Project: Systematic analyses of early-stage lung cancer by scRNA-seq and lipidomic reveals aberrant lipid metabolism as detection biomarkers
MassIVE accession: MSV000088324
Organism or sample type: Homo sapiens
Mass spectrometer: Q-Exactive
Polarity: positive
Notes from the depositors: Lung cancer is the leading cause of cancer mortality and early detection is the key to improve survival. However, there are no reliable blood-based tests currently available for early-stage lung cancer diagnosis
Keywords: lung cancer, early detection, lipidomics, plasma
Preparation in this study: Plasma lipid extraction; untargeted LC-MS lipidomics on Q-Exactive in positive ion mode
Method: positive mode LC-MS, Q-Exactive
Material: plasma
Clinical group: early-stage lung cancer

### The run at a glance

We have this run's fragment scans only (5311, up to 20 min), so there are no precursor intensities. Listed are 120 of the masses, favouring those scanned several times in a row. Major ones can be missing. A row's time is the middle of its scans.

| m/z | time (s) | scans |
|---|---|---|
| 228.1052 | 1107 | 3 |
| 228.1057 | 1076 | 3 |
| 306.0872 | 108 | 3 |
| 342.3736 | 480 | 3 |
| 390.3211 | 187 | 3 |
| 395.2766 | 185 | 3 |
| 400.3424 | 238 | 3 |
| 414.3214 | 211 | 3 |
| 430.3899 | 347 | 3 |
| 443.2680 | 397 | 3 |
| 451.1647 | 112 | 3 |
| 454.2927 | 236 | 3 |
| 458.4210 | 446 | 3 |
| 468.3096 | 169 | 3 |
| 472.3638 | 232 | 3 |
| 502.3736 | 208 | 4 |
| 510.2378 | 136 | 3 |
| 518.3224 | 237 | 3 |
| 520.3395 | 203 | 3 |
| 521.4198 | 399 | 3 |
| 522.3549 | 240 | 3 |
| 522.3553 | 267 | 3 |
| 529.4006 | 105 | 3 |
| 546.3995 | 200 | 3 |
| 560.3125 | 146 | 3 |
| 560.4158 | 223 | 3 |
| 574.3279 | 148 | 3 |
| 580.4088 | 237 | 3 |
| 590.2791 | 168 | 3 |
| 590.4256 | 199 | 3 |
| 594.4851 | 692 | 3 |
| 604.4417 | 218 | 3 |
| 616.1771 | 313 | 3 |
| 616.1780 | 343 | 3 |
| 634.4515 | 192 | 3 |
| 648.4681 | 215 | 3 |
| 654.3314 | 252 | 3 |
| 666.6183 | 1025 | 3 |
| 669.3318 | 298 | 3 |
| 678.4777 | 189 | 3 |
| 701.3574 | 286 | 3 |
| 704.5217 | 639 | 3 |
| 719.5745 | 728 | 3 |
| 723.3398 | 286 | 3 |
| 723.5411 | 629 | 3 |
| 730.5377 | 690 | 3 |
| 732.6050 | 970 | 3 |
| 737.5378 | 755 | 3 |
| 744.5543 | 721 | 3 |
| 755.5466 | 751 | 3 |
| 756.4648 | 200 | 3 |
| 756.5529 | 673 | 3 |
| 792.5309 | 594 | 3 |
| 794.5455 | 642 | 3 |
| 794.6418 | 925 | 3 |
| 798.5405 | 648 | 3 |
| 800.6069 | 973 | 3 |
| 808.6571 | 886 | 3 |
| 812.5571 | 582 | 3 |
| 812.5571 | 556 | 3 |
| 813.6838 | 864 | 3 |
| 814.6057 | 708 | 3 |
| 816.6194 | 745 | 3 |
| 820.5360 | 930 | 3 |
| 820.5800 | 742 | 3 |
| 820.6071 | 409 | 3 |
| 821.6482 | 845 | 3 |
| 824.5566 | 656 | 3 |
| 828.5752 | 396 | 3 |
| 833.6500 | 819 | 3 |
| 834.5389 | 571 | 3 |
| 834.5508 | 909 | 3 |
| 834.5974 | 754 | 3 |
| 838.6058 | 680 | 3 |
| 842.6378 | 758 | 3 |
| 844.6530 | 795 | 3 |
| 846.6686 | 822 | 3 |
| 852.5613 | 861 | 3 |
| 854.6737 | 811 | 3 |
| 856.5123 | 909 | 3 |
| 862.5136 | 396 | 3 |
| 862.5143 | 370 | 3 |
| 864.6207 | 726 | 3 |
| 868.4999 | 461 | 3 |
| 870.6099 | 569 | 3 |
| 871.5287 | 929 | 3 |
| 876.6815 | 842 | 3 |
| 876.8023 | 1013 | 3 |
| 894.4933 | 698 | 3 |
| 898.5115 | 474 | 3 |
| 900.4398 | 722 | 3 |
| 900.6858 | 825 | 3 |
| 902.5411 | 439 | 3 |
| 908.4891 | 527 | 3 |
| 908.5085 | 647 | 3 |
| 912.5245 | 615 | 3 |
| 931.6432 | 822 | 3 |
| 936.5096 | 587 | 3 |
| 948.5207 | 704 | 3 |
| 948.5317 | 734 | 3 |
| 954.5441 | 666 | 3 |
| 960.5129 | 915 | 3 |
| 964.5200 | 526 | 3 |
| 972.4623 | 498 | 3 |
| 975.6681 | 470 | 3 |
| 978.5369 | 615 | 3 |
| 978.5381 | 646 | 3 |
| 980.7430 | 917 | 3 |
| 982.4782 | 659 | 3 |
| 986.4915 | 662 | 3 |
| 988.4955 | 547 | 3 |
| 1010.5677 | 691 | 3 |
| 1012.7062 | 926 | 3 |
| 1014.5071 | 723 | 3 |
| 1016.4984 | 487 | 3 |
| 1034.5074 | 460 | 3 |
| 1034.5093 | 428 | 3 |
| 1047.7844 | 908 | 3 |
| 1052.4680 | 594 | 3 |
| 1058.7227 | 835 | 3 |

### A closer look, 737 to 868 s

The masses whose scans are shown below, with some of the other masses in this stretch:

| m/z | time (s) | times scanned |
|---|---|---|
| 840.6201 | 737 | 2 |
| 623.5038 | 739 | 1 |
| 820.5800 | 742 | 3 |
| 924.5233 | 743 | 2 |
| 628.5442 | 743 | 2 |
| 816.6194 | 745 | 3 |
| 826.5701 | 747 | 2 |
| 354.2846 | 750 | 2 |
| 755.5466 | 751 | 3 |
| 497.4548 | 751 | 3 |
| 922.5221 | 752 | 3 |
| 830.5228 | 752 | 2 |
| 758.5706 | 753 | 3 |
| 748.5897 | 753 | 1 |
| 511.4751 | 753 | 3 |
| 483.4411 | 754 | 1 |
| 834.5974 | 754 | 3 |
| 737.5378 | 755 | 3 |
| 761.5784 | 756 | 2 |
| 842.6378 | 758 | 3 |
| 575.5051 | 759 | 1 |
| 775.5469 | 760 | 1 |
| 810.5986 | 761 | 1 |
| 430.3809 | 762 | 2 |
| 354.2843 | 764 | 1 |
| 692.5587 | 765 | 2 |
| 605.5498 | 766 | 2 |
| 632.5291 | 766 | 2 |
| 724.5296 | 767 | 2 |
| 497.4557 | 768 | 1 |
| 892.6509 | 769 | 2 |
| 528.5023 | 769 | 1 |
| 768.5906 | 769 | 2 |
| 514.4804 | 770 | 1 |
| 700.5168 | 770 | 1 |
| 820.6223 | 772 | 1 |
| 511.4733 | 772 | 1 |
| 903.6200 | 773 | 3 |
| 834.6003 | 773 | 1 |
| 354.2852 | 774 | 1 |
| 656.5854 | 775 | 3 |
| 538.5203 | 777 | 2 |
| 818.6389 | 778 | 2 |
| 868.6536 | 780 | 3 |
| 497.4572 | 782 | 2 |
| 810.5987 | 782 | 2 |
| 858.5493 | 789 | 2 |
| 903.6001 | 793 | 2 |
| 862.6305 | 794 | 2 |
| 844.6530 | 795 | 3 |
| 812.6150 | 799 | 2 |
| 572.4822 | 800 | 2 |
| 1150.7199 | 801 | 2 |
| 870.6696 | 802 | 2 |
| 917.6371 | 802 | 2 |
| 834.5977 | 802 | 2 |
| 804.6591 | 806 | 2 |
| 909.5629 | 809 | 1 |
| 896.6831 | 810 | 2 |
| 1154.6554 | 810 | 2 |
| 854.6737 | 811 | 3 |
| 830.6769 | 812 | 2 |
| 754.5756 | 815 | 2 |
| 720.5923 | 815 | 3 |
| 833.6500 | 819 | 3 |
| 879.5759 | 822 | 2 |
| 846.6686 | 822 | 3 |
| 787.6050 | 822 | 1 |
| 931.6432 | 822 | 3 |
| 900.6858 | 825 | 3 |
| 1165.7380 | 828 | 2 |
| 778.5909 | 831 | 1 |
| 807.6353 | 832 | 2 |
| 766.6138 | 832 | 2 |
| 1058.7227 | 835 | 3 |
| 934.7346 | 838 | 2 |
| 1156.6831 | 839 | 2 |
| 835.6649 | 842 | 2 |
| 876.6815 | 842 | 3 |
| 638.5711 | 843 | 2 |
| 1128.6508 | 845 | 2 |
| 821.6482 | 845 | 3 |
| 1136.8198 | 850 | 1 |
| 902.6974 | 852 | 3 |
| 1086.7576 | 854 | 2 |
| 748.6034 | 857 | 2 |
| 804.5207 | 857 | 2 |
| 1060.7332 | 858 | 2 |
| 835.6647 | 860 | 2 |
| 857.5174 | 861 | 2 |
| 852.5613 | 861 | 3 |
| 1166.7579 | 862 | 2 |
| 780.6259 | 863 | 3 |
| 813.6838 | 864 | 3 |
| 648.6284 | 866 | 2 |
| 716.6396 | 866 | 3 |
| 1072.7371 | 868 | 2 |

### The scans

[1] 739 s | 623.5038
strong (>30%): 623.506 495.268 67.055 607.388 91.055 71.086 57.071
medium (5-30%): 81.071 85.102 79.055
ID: The ion is C41H67O4+.
Assigned peaks:
- 57.071 C4H9+
- 67.055 C5H7+
- 71.086 C5H11+
- 79.055 C6H7+
- 81.071 C6H9+
- 85.102 C6H13+
- 91.055 C7H7+
- 623.506 C41H67O4+ (precursor)

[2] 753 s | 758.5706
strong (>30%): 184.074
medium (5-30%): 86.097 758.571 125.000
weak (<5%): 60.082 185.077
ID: Lipid: PC 34:2 (C42H80NO8P, [M+H]+). Sum composition; the individual chains are not resolved.
Assigned peaks:
- 86.097 C5H12N+
- 125.000 C2H6O4P+
- 758.571 C42H81NO8P+ (precursor)

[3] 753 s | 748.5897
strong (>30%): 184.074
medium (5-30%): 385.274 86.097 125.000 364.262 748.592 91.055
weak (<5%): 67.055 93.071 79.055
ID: Likely the lipid PC 33:0 (C41H82NO8P, [M+H]+). A better scan would help confirm this.
Assigned peaks:
- 67.055 C5H7+
- 79.055 C6H7+
- 86.097 C5H12N+
- 91.055 C7H7+
- 93.071 C7H9+
- 125.000 C2H6O4P+
- 364.262 C18H39NO4P+
- 748.592 C41H83NO8P+ (precursor)

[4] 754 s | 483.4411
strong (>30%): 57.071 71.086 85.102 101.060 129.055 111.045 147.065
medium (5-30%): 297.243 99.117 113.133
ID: Likely formula C30H58O4 ([M+H]+, ion C30H59O4+). Class: Fatty Acyls.
Assigned peaks:
- 57.071 C4H9+
- 71.086 C5H11+
- 85.102 C6H13+
- 99.117 C7H15+
- 101.060 C5H9O2+
- 111.045 C6H7O2+
- 113.133 C8H17+
- 129.055 C6H9O3+
- 147.065 C6H11O4+
- 297.243 C18H33O3+
Ranked candidates for C30H58O4 [M+H]+:
- bis(10-methylundecyl) hexanedioate, CC(C)CCCCCCCCCOC(=O)CCCCC(=O)OCCCCCCCCCC(C)C 0.24
- didodecyl hexanedioate, CCCCCCCCCCCCOC(=O)CCCCC(=O)OCCCCCCCCCCCC 0.09
- bis(2-ethyldecyl) hexanedioate, CCCCCCCCC(CC)COC(=O)CCCCC(=O)OCC(CC)CCCCCCCC 0.05
- bis(2-butyloctyl) hexanedioate, CCCCCCC(CCCC)COC(=O)CCCCC(=O)OCC(CCCC)CCCCCC 0.04
- something else 0.58

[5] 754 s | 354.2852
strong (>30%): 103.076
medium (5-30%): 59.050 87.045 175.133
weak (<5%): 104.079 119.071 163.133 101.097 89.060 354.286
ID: Likely formula C17H36O6 ([M+NH4]+, ion C17H40NO6+). Class: Organooxygen compounds.
Assigned peaks:
- 59.050 C3H7O+
- 87.045 C4H7O2+
- 103.076 C5H11O2+
- 175.133 C9H19O3+
- 354.286 C17H40NO6+ (precursor)
Ranked candidates for C17H36O6 [M+NH4]+:
- CCCCOCCOCCOCOCCOCCOCCCC 0.42
- something else 0.58

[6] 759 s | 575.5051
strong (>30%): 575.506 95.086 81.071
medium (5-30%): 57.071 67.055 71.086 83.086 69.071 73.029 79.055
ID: Likely formula C37H68O5 ([M+H-H2O]+, ion C37H67O4+). Class: Glycerolipids.
Assigned peaks:
- 57.071 C4H9+
- 67.055 C5H7+
- 69.071 C5H9+
- 71.086 C5H11+
- 73.029 C3H5O2+
- 79.055 C6H7+
- 81.071 C6H9+
- 83.086 C6H11+
- 95.086 C7H11+
- 575.506 C37H67O4+ (precursor)

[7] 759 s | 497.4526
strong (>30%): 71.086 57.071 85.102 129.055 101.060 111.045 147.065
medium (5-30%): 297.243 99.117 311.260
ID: The ion is C31H61O4+.
Assigned peaks:
- 57.071 C4H9+
- 71.086 C5H11+
- 85.102 C6H13+
- 99.117 C7H15+
- 101.060 C5H9O2+
- 111.045 C6H7O2+
- 129.055 C6H9O3+
- 147.065 C6H11O4+
- 297.243 C18H33O3+
- 311.260 C19H35O3+

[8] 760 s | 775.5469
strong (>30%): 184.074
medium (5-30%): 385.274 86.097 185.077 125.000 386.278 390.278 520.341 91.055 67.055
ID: Tentative composition C45H77NO7P+. The selected precursor is its M+1 isotope peak.

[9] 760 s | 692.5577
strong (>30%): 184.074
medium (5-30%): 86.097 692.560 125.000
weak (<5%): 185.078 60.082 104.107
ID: Lipid: PC O-30:0 (C38H78NO7P, [M+H]+).
Assigned peaks:
- 86.097 C5H12N+
- 125.000 C2H6O4P+
- 692.560 C38H79NO7P+ (precursor)

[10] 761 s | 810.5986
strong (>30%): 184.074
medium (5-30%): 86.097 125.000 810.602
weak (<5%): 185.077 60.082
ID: Lipid: PC 38:4 (C46H84NO8P, [M+H]+). Sum composition; the individual chains are not resolved.
Assigned peaks:
- 86.097 C5H12N+
- 125.000 C2H6O4P+
- 810.602 C46H85NO8P+ (precursor)

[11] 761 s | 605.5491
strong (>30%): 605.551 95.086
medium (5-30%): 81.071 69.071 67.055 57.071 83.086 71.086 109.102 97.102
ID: Likely formula C39H74O5 ([M+H-H2O]+, ion C39H73O4+).
Assigned peaks:
- 57.071 C4H9+
- 67.055 C5H7+
- 69.071 C5H9+
- 71.086 C5H11+
- 81.071 C6H9+
- 83.086 C6H11+
- 95.086 C7H11+
- 97.102 C7H13+
- 109.102 C8H13+
- 605.551 C39H73O4+ (precursor)

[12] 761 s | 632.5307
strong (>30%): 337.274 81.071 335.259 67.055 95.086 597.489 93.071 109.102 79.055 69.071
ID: Tentative composition C39H70NO5+.
Assigned peaks:
- 67.055 C5H7+
- 69.071 C5H9+
- 79.055 C6H7+
- 81.071 C6H9+
- 93.071 C7H9+
- 95.086 C7H11+
- 109.102 C8H13+
- 335.259 C21H35O3+
- 337.274 C21H37O3+
- 597.489 C39H65O4+ (H2O + NH3 lost)

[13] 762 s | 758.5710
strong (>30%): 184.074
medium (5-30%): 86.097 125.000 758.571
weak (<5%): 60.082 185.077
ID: [M+H]+ of PC 34:2, C42H80NO8P (rule-based lipid annotation).
Assigned peaks:
- 86.097 C5H12N+
- 125.000 C2H6O4P+
- 758.571 C42H81NO8P+ (precursor)

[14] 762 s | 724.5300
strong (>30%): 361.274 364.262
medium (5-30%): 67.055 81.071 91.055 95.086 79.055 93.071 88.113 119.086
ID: The ion is C41H75NO7P+.
Assigned peaks:
- 67.055 C5H7+
- 79.055 C6H7+
- 81.071 C6H9+
- 88.113 C5H14N+
- 91.055 C7H7+
- 93.071 C7H9+
- 95.086 C7H11+
- 119.086 C9H11+
- 361.274 C23H37O3+
- 364.262 C18H39NO4P+

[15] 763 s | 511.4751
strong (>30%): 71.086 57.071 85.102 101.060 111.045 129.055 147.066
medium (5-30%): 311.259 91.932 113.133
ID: The ion is C32H63O4+.
Assigned peaks:
- 57.071 C4H9+
- 71.086 C5H11+
- 85.102 C6H13+
- 101.060 C5H9O2+
- 111.045 C6H7O2+
- 113.133 C8H17+
- 129.055 C6H9O3+
- 147.066 C6H11O4+
- 311.259 C19H35O3+

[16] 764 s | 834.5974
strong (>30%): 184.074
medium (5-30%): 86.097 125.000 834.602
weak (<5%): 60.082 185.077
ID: Level 3: PC 40:6 | C48H84NO8P | [M+H]+.
Assigned peaks:
- 60.082 C3H10N+
- 86.097 C5H12N+
- 125.000 C2H6O4P+
- 834.602 C48H85NO8P+ (precursor)

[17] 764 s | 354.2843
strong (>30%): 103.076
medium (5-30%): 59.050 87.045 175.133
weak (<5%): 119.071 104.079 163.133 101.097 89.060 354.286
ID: Likely formula C17H36O6 ([M+NH4]+, ion C17H40NO6+).
Assigned peaks:
- 59.050 C3H7O+
- 87.045 C4H7O2+
- 103.076 C5H11O2+
- 175.133 C9H19O3+
- 354.286 C17H40NO6+ (precursor)
Ranked candidates for C17H36O6 [M+NH4]+:
- CCCCOCCOCCOCOCCOCCOCCCC 0.42
- something else 0.58

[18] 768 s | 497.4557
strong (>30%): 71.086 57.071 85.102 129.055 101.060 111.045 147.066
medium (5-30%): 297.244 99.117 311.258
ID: The ion is C31H61O4+. Class: Fatty Acyls.
Assigned peaks:
- 57.071 C4H9+
- 71.086 C5H11+
- 85.102 C6H13+
- 99.117 C7H15+
- 101.060 C5H9O2+
- 111.045 C6H7O2+
- 129.055 C6H9O3+
- 147.066 C6H11O4+
- 297.244 C18H33O3+
- 311.258 C19H35O3+

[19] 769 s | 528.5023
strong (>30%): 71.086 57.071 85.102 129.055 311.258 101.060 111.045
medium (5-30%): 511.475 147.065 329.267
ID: Likely formula C32H62O4 ([M+NH4]+, ion C32H66NO4+).
Assigned peaks:
- 57.071 C4H9+
- 71.086 C5H11+
- 85.102 C6H13+
- 101.060 C5H9O2+
- 111.045 C6H7O2+
- 129.055 C6H9O3+
- 147.065 C6H11O4+
- 511.475 C32H63O4+ (NH3 lost)
Ranked candidates for C32H62O4 [M+NH4]+:
- bis(11-methyldodecyl) hexanedioate, CC(C)CCCCCCCCCCOC(=O)CCCCC(=O)OCCCCCCCCCCC(C)C 0.23
- ditridecyl hexanedioate, CCCCCCCCCCCCCOC(=O)CCCCC(=O)OCCCCCCCCCCCCC 0.06
- bis(3-butylnonyl) hexanedioate, CCCCCCC(CCCC)CCOC(=O)CCCCC(=O)OCCC(CCCC)CCCCCC 0.05
- something else 0.66

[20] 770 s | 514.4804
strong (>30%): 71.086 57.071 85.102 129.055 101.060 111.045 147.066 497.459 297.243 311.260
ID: Likely formula C31H60O4 ([M+NH4]+, ion C31H64NO4+). Class: Fatty Acyls.
Assigned peaks:
- 57.071 C4H9+
- 71.086 C5H11+
- 85.102 C6H13+
- 101.060 C5H9O2+
- 111.045 C6H7O2+
- 129.055 C6H9O3+
- 147.066 C6H11O4+
- 497.459 C31H61O4+ (NH3 lost)
Ranked candidates for C31H60O4 [M+NH4]+:
- 1-O-dodecyl 6-O-tridecyl hexanedioate, CCCCCCCCCCCCCOC(=O)CCCCC(=O)OCCCCCCCCCCCC 0.11
- CC(C)CCCCCCCCCCOC(=O)CCCCC(=O)OCCCCCCCCCC(C)C (in silico) 0.04
- something else 0.85

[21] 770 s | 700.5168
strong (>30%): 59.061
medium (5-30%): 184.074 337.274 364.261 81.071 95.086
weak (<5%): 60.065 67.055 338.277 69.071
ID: Small ions: 95.086 C7H11+, 81.071 C6H9+, 59.061 C2H7N2+.

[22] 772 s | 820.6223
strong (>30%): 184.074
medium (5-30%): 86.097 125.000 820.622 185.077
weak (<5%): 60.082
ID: [M+H]+ of PC O-40:6, C48H86NO7P (rule-based lipid annotation).
Assigned peaks:
- 86.097 C5H12N+
- 125.000 C2H6O4P+
- 820.622 C48H87NO7P+ (precursor)

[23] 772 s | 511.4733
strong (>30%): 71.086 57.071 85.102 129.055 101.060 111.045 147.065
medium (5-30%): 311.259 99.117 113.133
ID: The ion is C32H63O4+.
Assigned peaks:
- 57.071 C4H9+
- 71.086 C5H11+
- 85.102 C6H13+
- 99.117 C7H15+
- 101.060 C5H9O2+
- 111.045 C6H7O2+
- 113.133 C8H17+
- 129.055 C6H9O3+
- 147.065 C6H11O4+
- 311.259 C19H35O3+

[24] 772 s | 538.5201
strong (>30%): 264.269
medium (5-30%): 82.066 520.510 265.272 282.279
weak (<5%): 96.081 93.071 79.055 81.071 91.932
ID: The fragments point to ceramide: Cer 18:1;O2/16:0, C34H67NO3, [M+H]+.
Assigned peaks:
- 82.066 C5H8N+
- 96.081 C6H10N+
- 264.269 C18H34N+
- 282.279 C18H36NO+
- 520.510 C34H66NO2+ (H2O lost)

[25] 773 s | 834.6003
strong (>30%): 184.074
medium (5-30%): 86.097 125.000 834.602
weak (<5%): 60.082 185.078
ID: [M+H]+ of PC 40:6, C48H84NO8P (rule-based lipid annotation).
Assigned peaks:
- 86.097 C5H12N+
- 125.000 C2H6O4P+
- 834.602 C48H85NO8P+ (precursor)

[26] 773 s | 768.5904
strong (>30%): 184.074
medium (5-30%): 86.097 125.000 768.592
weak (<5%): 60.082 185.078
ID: Level 3: PC O-36:4 | C44H82NO7P | [M+H]+.
Assigned peaks:
- 86.097 C5H12N+
- 125.000 C2H6O4P+
- 768.592 C44H83NO7P+ (precursor)

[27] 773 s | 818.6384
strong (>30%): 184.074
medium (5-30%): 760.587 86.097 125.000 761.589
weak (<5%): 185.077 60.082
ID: The ion is C47H90NNaO6P+. Another ion of the same compound would help confirm this.
Assigned peaks:
- 86.097 C5H12N+

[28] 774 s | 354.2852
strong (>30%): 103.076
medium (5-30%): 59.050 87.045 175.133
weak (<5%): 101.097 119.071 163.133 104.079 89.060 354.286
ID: Likely formula C17H36O6 ([M+NH4]+, ion C17H40NO6+). Class: Organooxygen compounds.
Assigned peaks:
- 59.050 C3H7O+
- 87.045 C4H7O2+
- 103.076 C5H11O2+
- 175.133 C9H19O3+
- 354.286 C17H40NO6+ (precursor)
Ranked candidates for C17H36O6 [M+NH4]+:
- CCCCOCCOCCOCOCCOCCOCCCC 0.42
- something else 0.58

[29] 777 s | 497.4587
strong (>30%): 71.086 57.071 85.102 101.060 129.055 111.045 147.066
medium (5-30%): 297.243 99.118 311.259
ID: The ion is C31H61O4+. Class: Fatty Acyls.
Assigned peaks:
- 57.071 C4H9+
- 71.086 C5H11+
- 85.102 C6H13+
- 99.118 C7H15+
- 101.060 C5H9O2+
- 111.045 C6H7O2+
- 129.055 C6H9O3+
- 147.066 C6H11O4+
- 297.243 C18H33O3+
- 311.259 C19H35O3+

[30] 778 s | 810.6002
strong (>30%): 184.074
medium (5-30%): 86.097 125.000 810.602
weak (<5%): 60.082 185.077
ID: phosphatidylcholine; PC 38:4; C46H84NO8P; [M+H]+.
Assigned peaks:
- 60.082 C3H10N+
- 86.097 C5H12N+
- 125.000 C2H6O4P+
- 810.602 C46H85NO8P+ (precursor)

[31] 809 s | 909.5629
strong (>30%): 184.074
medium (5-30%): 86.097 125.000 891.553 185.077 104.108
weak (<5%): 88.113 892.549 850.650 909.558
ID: Small ions: 104.108 C5H14NO+, 86.097 C5H12N+.

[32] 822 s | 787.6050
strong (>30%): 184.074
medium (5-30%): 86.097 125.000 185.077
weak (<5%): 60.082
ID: Tentative composition C44H85NO8P+. The selected precursor is its M+1 isotope peak.

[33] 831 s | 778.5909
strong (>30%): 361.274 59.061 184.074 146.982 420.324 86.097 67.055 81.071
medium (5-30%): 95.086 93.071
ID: Small ions: 95.086 C7H11+, 93.071 C7H9+, 86.097 C5H12N+, 81.071 C6H9+, 67.055 C5H7+, 59.061 C2H7N2+.

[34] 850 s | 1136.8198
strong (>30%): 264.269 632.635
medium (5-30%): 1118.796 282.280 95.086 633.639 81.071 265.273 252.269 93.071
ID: Small ions: 95.086 C7H11+, 93.071 C7H9+, 81.071 C6H9+.

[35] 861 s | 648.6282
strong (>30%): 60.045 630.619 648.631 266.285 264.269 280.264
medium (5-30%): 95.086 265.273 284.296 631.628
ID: ceramide; Cer 18:1;O2/24:1; C42H81NO3; [M+H]+. Double-bond positions are not determined.
Assigned peaks:
- 60.045 C2H6NO+
- 95.086 C7H11+
- 264.269 C18H34N+
- 266.285 C18H36N+
- 280.264 C18H34NO+
- 284.296 C18H38NO+
- 630.619 C42H80NO2+ (H2O lost)
- 648.631 C42H82NO3+ (precursor)

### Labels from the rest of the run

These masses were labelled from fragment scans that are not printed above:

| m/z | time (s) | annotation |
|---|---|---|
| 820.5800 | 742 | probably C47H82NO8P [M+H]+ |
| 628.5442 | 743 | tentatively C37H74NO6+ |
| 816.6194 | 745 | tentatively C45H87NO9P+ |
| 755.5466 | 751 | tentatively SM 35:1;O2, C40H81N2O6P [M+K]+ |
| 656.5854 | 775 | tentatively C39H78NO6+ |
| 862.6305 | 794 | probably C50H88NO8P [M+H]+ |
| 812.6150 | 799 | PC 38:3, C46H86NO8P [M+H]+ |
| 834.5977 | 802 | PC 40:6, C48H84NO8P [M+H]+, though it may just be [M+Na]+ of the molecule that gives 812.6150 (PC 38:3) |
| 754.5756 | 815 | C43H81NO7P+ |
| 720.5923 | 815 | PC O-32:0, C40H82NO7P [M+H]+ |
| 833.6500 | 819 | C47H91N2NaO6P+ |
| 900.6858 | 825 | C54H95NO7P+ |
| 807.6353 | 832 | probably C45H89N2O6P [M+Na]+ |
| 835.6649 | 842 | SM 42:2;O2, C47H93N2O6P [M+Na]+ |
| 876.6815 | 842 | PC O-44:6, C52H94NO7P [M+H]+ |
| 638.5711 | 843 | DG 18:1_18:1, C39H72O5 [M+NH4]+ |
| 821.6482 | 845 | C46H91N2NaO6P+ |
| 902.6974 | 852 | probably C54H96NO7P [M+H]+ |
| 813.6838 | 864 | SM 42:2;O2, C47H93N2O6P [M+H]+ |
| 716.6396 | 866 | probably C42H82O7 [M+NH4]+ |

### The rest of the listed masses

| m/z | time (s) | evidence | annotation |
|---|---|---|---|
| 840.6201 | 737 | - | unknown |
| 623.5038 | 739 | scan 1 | C41H67O4+ |
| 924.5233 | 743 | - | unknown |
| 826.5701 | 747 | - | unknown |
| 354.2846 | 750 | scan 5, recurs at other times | probably C17H36O6 [M+NH4]+ (perhaps background, or a peak's tail) |
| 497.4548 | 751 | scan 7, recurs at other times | C31H61O4+ (perhaps background, or a peak's tail) |
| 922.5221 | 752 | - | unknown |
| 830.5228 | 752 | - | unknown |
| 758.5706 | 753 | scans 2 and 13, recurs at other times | PC 34:2, C42H80NO8P [M+H]+ (perhaps background, or a peak's tail) |
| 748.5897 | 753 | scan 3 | likely PC 33:0, C41H82NO8P [M+H]+ |
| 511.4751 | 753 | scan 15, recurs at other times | C32H63O4+ (perhaps background, or a peak's tail) |
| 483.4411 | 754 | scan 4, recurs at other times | probably C30H58O4 [M+H]+ (perhaps background, or a peak's tail) |
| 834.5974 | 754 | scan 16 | PC 40:6, C48H84NO8P [M+H]+ |
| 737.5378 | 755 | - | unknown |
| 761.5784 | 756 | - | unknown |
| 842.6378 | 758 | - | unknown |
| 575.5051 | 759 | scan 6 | probably C37H68O5 [M+H-H2O]+ |
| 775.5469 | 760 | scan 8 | perhaps an isotope peak of C45H77NO7P+ |
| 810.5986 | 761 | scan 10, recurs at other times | PC 38:4, C46H84NO8P [M+H]+ (perhaps background, or a peak's tail) |
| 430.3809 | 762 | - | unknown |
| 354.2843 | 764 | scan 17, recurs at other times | probably C17H36O6 [M+NH4]+ (perhaps background, or a peak's tail) |
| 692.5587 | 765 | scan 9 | PC O-30:0, C38H78NO7P [M+H]+ |
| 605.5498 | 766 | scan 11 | probably C39H74O5 [M+H-H2O]+ |
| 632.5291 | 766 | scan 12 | tentatively C39H70NO5+ |
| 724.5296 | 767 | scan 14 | C41H75NO7P+ |
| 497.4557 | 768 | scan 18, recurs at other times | C31H61O4+ (perhaps background, or a peak's tail) |
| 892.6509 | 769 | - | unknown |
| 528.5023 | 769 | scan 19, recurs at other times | probably C32H62O4 [M+NH4]+ (perhaps background, or a peak's tail) |
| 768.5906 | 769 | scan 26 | PC O-36:4, C44H82NO7P [M+H]+ |
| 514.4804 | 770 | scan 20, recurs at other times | probably C31H60O4 [M+NH4]+ (perhaps background, or a peak's tail) |
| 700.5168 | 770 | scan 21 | unknown |
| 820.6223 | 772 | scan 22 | PC O-40:6, C48H86NO7P [M+H]+ |
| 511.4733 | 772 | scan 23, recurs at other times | C32H63O4+ (perhaps background, or a peak's tail) |
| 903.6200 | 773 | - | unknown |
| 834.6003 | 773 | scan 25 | PC 40:6, C48H84NO8P [M+H]+ |
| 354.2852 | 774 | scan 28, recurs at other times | probably C17H36O6 [M+NH4]+ (perhaps background, or a peak's tail) |
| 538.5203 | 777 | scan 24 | Cer 18:1;O2/16:0, C34H67NO3 [M+H]+ |
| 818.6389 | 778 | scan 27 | probably C47H90NNaO6P+ |
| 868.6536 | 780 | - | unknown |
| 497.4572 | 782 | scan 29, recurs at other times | C31H61O4+ (perhaps background, or a peak's tail) |
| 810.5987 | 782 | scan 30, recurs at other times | PC 38:4, C46H84NO8P [M+H]+ (perhaps background, or a peak's tail) |
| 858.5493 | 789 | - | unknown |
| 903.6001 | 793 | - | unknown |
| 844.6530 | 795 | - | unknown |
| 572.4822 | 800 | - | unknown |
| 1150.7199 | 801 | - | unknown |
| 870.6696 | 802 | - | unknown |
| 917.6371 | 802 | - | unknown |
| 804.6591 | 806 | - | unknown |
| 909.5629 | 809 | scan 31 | unknown |
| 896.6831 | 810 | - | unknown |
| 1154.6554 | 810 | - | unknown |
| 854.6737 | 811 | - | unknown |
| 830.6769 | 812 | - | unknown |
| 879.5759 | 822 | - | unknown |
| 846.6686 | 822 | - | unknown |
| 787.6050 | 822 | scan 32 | perhaps an isotope peak of C44H85NO8P+ |
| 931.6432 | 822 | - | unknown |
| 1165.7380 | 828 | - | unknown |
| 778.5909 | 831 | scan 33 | unknown |
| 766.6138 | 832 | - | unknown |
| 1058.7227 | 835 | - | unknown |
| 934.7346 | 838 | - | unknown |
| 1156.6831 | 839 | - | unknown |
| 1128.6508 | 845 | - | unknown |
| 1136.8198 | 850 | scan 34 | unknown |
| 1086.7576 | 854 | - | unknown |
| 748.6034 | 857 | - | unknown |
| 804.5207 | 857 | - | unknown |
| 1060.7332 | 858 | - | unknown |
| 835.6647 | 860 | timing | probably [M+Na]+ of the molecule that gives 813.6838 (SM 42:2;O2) |
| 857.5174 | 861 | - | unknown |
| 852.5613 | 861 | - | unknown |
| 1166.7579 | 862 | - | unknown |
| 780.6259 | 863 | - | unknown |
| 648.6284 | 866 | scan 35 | Cer 18:1;O2/24:1, C42H81NO3 [M+H]+ |
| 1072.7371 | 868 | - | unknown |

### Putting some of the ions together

- At 864 s, 2 masses probably come from one molecule, SM 42:2;O2 (C47H93N2O6P): 813.6838 [M+H]+ and 835.6647 [M+Na]+.